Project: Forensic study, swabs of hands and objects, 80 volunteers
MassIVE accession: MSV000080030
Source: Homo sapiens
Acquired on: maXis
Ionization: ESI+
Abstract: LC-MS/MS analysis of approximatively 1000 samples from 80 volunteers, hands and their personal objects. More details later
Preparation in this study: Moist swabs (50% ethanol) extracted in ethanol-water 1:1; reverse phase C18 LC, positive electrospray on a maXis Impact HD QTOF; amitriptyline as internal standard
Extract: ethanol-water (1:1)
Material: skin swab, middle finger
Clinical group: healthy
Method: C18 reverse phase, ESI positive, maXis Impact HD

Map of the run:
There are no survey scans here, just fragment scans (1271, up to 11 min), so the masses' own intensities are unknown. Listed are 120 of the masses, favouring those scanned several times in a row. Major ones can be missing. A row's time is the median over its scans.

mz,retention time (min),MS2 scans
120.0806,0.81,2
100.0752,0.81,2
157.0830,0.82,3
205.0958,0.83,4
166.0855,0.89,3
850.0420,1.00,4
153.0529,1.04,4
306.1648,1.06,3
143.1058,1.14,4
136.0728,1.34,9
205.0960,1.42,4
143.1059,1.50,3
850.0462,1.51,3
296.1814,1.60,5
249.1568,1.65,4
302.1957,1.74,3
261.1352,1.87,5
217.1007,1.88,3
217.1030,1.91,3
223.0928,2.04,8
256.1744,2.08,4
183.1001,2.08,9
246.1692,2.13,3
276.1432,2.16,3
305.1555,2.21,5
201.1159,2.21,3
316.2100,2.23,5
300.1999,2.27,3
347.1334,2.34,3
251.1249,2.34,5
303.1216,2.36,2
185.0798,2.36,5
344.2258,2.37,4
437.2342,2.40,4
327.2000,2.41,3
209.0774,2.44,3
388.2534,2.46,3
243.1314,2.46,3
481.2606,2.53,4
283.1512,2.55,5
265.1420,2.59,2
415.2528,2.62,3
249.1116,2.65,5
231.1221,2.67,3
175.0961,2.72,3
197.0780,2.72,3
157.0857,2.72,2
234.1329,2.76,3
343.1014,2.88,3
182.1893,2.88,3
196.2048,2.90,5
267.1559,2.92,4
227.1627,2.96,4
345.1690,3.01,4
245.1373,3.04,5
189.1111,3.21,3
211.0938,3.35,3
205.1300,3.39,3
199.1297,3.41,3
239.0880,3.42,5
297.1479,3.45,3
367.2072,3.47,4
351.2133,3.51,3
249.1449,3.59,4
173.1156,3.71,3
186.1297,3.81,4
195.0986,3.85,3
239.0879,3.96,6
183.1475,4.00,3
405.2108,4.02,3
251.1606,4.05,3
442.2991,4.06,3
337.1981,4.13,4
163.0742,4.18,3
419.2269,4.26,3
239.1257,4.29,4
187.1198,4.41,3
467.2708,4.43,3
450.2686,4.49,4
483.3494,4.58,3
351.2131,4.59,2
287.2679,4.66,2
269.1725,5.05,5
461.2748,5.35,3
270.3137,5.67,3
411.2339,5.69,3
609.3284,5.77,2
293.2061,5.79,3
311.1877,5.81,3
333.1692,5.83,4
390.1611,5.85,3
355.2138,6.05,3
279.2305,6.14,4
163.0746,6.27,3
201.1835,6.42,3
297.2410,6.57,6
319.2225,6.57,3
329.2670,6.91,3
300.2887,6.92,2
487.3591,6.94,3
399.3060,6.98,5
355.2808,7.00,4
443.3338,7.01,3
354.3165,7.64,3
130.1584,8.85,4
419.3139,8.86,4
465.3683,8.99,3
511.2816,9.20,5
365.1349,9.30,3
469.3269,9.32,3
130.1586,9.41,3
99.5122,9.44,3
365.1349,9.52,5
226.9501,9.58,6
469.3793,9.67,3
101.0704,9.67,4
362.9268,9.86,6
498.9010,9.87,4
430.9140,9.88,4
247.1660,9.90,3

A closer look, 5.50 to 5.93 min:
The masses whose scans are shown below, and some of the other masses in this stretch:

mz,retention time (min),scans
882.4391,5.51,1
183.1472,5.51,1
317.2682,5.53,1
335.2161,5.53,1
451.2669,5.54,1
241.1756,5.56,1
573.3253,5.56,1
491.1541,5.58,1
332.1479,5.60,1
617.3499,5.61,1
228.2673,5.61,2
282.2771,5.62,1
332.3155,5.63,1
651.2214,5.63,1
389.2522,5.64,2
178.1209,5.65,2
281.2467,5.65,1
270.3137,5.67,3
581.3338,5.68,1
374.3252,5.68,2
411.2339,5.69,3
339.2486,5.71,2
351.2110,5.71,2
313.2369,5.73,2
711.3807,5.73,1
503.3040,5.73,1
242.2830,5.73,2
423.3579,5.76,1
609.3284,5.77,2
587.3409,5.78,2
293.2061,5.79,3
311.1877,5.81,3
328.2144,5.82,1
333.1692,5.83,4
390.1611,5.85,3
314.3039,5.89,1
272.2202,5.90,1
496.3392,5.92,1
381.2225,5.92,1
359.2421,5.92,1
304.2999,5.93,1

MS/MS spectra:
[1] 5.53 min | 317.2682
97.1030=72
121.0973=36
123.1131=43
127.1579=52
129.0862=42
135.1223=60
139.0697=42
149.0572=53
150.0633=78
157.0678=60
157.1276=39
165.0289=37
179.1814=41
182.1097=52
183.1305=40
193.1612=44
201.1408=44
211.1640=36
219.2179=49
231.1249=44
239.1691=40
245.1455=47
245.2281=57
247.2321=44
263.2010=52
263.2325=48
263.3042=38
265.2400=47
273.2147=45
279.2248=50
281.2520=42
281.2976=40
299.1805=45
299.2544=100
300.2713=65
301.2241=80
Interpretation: Best ion formula, uncertain: C18H37O4+. Some main peaks are unassigned, so the spectrum may be mixed.

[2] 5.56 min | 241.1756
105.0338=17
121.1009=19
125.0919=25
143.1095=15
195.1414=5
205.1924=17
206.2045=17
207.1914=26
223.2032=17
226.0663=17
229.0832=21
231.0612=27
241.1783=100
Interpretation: Best ion formula, uncertain: C12H26NaO3+. This ion alone may not settle the call. Some main peaks are unassigned, so the spectrum may be mixed.

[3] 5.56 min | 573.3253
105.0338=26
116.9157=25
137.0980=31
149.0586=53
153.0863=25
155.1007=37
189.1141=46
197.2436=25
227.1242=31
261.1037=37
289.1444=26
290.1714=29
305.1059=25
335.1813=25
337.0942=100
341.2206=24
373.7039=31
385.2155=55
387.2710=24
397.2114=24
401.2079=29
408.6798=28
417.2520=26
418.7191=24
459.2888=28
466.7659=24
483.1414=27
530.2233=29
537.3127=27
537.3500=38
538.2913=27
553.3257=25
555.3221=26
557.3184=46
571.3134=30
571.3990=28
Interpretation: Neutral losses: H2O + NH3 to 538.2913, HCl to 537.3500.

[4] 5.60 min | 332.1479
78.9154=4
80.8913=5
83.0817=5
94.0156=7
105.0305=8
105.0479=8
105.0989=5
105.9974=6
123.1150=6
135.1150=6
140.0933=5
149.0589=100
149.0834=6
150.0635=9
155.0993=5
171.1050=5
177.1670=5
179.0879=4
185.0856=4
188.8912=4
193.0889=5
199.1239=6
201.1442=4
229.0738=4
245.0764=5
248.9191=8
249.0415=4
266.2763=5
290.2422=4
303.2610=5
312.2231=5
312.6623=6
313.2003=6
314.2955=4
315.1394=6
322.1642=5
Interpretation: Best ion formula, uncertain: C18H22NO5+. Confidence 0.82.
Peaks: 149.0589: C9H9O2+ loss of C9H13NO3

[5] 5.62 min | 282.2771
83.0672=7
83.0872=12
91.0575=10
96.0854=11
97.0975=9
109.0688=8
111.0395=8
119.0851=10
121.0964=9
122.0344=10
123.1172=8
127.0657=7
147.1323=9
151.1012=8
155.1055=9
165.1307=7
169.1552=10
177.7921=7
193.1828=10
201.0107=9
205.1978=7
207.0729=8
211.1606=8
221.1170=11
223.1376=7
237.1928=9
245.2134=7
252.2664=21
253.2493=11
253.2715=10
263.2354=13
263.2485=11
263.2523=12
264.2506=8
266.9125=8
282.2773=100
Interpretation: Best ion formula, uncertain: C18H36NO+. This scan alone may not settle the call.

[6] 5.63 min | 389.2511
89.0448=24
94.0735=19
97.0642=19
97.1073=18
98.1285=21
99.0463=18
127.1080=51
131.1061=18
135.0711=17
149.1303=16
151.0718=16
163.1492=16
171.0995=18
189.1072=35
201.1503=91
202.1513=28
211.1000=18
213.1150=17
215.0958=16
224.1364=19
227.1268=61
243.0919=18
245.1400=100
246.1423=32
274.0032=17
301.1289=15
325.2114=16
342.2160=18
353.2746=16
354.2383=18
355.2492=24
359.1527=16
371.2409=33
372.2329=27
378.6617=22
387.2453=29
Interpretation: Neutral losses: H2O to 371.2409, HCl to 353.2746.

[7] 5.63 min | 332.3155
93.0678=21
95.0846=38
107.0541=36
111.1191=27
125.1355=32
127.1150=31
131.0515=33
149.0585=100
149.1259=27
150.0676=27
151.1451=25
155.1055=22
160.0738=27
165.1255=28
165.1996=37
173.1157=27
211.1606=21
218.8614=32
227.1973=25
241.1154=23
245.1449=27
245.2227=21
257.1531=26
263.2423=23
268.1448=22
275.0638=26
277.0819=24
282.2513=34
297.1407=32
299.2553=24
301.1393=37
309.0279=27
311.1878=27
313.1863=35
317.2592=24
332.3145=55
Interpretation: Best ion formula, uncertain: C19H42NO3+. This scan alone may not settle the call. Some main peaks are unassigned, so the spectrum may be mixed.

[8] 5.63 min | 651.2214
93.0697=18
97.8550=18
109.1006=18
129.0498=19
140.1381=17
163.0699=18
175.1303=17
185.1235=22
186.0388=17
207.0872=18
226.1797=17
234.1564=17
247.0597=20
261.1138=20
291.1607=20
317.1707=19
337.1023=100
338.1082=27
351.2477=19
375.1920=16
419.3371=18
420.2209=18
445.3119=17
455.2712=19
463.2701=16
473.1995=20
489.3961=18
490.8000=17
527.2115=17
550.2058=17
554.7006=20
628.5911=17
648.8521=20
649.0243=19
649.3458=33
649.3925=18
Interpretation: Fragments with one fitting formula: 109.1006 C8H13+, 93.0697 C7H9+.

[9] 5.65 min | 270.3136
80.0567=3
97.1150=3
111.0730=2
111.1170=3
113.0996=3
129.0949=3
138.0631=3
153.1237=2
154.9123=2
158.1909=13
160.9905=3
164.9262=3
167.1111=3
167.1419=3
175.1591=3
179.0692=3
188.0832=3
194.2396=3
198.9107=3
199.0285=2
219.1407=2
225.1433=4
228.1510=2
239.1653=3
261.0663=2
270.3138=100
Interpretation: Best ion formula, uncertain: C18H40N+.

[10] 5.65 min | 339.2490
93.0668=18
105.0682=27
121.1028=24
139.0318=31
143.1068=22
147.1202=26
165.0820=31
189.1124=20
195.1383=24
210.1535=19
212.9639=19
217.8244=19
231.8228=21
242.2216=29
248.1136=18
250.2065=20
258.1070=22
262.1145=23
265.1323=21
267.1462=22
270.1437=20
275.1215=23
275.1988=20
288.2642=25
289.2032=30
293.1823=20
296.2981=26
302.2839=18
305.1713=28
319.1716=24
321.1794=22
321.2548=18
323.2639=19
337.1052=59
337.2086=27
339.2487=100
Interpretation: The ion is C18H36NaO4+. This ion alone may not settle the call. Some main peaks are unassigned, so the spectrum may be mixed.

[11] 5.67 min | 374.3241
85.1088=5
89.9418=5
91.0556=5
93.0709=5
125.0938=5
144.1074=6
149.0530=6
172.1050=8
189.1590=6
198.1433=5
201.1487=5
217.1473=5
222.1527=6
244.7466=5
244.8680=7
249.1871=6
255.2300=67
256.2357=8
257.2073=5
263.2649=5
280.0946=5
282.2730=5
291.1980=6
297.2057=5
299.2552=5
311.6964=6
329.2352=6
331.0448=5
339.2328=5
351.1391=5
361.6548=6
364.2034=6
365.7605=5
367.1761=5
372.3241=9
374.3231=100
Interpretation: Best ion formula, uncertain: C21H44NO4+. This scan alone may not settle the call. Confidence 0.73.
Peaks: 374.3231: C21H44NO4+ precursor; 299.2552: C18H35O3+ loss of C3H9NO; 255.2300: C16H31O2+ loss of C5H13NO2; 201.1487: C11H21O3+ loss of C10H23NO
Possible structures for C21H44NO4 [M]+ (probability): bis(2-hydroxyethyl)-methyl-(2-tetradecanoyloxyethyl)azanium, CCCCCCCCCCCCCC(=O)OCC[N+](C)(CCO)CCO, p=0.37; other, p=0.63

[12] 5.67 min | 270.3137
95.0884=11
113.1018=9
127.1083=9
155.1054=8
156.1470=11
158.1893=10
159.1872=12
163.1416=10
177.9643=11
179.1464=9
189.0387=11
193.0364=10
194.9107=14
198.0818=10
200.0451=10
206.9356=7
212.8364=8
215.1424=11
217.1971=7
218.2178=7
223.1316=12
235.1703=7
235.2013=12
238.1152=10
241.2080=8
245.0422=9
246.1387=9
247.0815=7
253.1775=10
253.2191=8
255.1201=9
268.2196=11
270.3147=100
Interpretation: Best ion formula, uncertain: C18H40N+. This scan alone may not settle the call.

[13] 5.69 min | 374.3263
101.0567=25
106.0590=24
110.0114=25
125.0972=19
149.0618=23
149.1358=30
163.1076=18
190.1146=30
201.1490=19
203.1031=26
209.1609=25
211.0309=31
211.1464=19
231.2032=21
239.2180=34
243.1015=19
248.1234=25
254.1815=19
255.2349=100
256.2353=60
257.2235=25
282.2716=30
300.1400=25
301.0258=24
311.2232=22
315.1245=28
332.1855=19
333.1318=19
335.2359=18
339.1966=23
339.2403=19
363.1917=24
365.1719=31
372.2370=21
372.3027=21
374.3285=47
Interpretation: Best ion formula, uncertain: C21H44NO4+. This scan alone may not settle the call. Some main peaks are unassigned, so the spectrum may be mixed.

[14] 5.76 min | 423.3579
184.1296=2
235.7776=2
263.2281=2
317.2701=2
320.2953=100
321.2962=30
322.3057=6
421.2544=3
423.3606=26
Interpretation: Best ion formula, uncertain: C25H47N2O3+. This scan alone may not settle the call. Confidence 0.71.
Peaks: 423.3606: C25H47N2O3+ precursor; 320.2953: C21H38NO+ loss of C4H9NO2
Possible structures for C25H46N2O3 [M+H]+ (probability): CCCCCC=CCC=CCCCCCCCC(=O)NCCC[N+](C)(C)CC(=O)[O-], p=0.28; other, p=0.72

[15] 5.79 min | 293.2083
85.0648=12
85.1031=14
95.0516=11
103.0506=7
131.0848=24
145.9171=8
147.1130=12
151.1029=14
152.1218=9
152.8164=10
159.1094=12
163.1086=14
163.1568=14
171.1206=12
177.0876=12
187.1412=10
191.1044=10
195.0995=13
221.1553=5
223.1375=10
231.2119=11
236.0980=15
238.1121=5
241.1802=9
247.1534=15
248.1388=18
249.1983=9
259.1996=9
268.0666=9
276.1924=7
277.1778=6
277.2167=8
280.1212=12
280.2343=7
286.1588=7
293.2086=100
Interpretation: Best ion formula, uncertain: C18H29O3+. This scan alone may not settle the call.

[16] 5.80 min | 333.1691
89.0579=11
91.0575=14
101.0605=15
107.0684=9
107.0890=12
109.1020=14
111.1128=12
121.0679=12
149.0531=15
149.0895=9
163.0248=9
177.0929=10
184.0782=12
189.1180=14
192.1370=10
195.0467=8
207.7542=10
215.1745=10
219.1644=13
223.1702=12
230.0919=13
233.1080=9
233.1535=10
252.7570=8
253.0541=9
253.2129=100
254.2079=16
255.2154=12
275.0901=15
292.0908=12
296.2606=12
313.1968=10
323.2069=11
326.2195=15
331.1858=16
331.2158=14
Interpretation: Neutral losses: SO3 to 253.2129. Fragments with one fitting formula: 101.0605 C5H9O2+.

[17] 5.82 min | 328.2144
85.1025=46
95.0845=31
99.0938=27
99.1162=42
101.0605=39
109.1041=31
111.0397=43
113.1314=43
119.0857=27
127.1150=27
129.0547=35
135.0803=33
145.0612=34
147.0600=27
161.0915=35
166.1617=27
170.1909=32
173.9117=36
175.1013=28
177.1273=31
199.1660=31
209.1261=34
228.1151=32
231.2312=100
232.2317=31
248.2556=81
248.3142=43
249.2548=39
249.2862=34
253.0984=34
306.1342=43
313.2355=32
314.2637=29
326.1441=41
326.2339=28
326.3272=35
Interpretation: Neutral losses: C6H10O5 to 166.1617. Fragments with one fitting formula: 170.1909 C11H24N+, 119.0857 C9H11+, 113.1314 C8H17+, 101.0605 C5H9O2+, 99.1162 C7H15+.

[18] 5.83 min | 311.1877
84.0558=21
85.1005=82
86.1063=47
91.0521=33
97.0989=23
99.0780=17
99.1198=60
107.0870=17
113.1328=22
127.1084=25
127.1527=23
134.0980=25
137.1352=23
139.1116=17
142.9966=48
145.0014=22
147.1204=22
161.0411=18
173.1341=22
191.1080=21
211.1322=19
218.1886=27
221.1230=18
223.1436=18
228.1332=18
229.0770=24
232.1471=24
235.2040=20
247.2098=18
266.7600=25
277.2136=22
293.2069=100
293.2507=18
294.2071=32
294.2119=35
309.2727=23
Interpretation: Fragments with one fitting formula: 113.1328 C8H17+, 85.1005 C6H13+.

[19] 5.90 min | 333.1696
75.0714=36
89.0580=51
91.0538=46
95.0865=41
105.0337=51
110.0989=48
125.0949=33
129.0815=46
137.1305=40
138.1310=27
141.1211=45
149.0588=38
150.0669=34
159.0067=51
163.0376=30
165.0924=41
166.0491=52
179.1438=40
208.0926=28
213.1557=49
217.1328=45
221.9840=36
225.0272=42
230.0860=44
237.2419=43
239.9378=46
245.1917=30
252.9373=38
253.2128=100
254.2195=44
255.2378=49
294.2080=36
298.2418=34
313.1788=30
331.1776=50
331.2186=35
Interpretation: [M+Na]+ of C14H30O5S; a weak lead is C12-ae1s (tentative), CCCCCCCCCCCCOCCOS(=O)(=O)O or something close to it. Some main peaks are unassigned, so the spectrum may be mixed.

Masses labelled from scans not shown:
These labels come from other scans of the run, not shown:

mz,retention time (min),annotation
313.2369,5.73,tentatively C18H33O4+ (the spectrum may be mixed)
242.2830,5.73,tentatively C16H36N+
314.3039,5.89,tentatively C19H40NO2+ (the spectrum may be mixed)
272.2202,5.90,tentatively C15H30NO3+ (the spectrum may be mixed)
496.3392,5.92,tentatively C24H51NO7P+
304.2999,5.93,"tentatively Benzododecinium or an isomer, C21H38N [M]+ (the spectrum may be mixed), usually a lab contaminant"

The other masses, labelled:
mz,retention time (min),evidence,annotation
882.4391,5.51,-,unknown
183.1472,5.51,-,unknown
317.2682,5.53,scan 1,tentatively C18H37O4+ (the spectrum may be mixed)
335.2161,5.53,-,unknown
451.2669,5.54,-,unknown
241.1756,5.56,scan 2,tentatively C12H26NaO3+ (the spectrum may be mixed)
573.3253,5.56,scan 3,unknown
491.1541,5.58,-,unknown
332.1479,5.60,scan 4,tentatively C18H22NO5+
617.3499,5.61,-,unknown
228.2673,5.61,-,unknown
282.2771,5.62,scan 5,tentatively C18H36NO+
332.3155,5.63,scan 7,tentatively C19H42NO3+ (the spectrum may be mixed)
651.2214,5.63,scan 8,unknown
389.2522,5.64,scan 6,unknown
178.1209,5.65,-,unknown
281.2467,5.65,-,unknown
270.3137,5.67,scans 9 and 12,tentatively C18H40N+
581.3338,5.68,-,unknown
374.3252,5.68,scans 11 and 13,tentatively C21H44NO4+
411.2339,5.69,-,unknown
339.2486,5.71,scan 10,probably C18H36NaO4+ (the spectrum may be mixed)
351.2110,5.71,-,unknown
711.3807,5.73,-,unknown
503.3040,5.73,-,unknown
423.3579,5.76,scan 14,tentatively C25H47N2O3+
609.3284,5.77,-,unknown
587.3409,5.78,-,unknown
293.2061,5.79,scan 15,tentatively C18H29O3+
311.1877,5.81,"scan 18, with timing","probably [M+H]+ of the molecule that gives 333.1692 (tentatively C12-ae1s (tentative) or an isomer), usually a lab contaminant"
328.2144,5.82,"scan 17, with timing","probably [M+NH4]+ of the molecule that gives 333.1692 (tentatively C12-ae1s (tentative) or an isomer), usually a lab contaminant"
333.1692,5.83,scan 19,"tentatively C12-ae1s (tentative) or an isomer, C14H30O5S [M+Na]+ (the spectrum may be mixed), usually a lab contaminant"
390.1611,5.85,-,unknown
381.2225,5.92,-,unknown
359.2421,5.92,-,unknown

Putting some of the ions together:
- At 5.83 min, 3 masses probably come from one molecule, tentatively C12-ae1s (tentative) or an isomer (C14H30O5S), usually a lab contaminant: 333.1692 [M+Na]+, 311.1877 [M+H]+ and 328.2144 [M+NH4]+.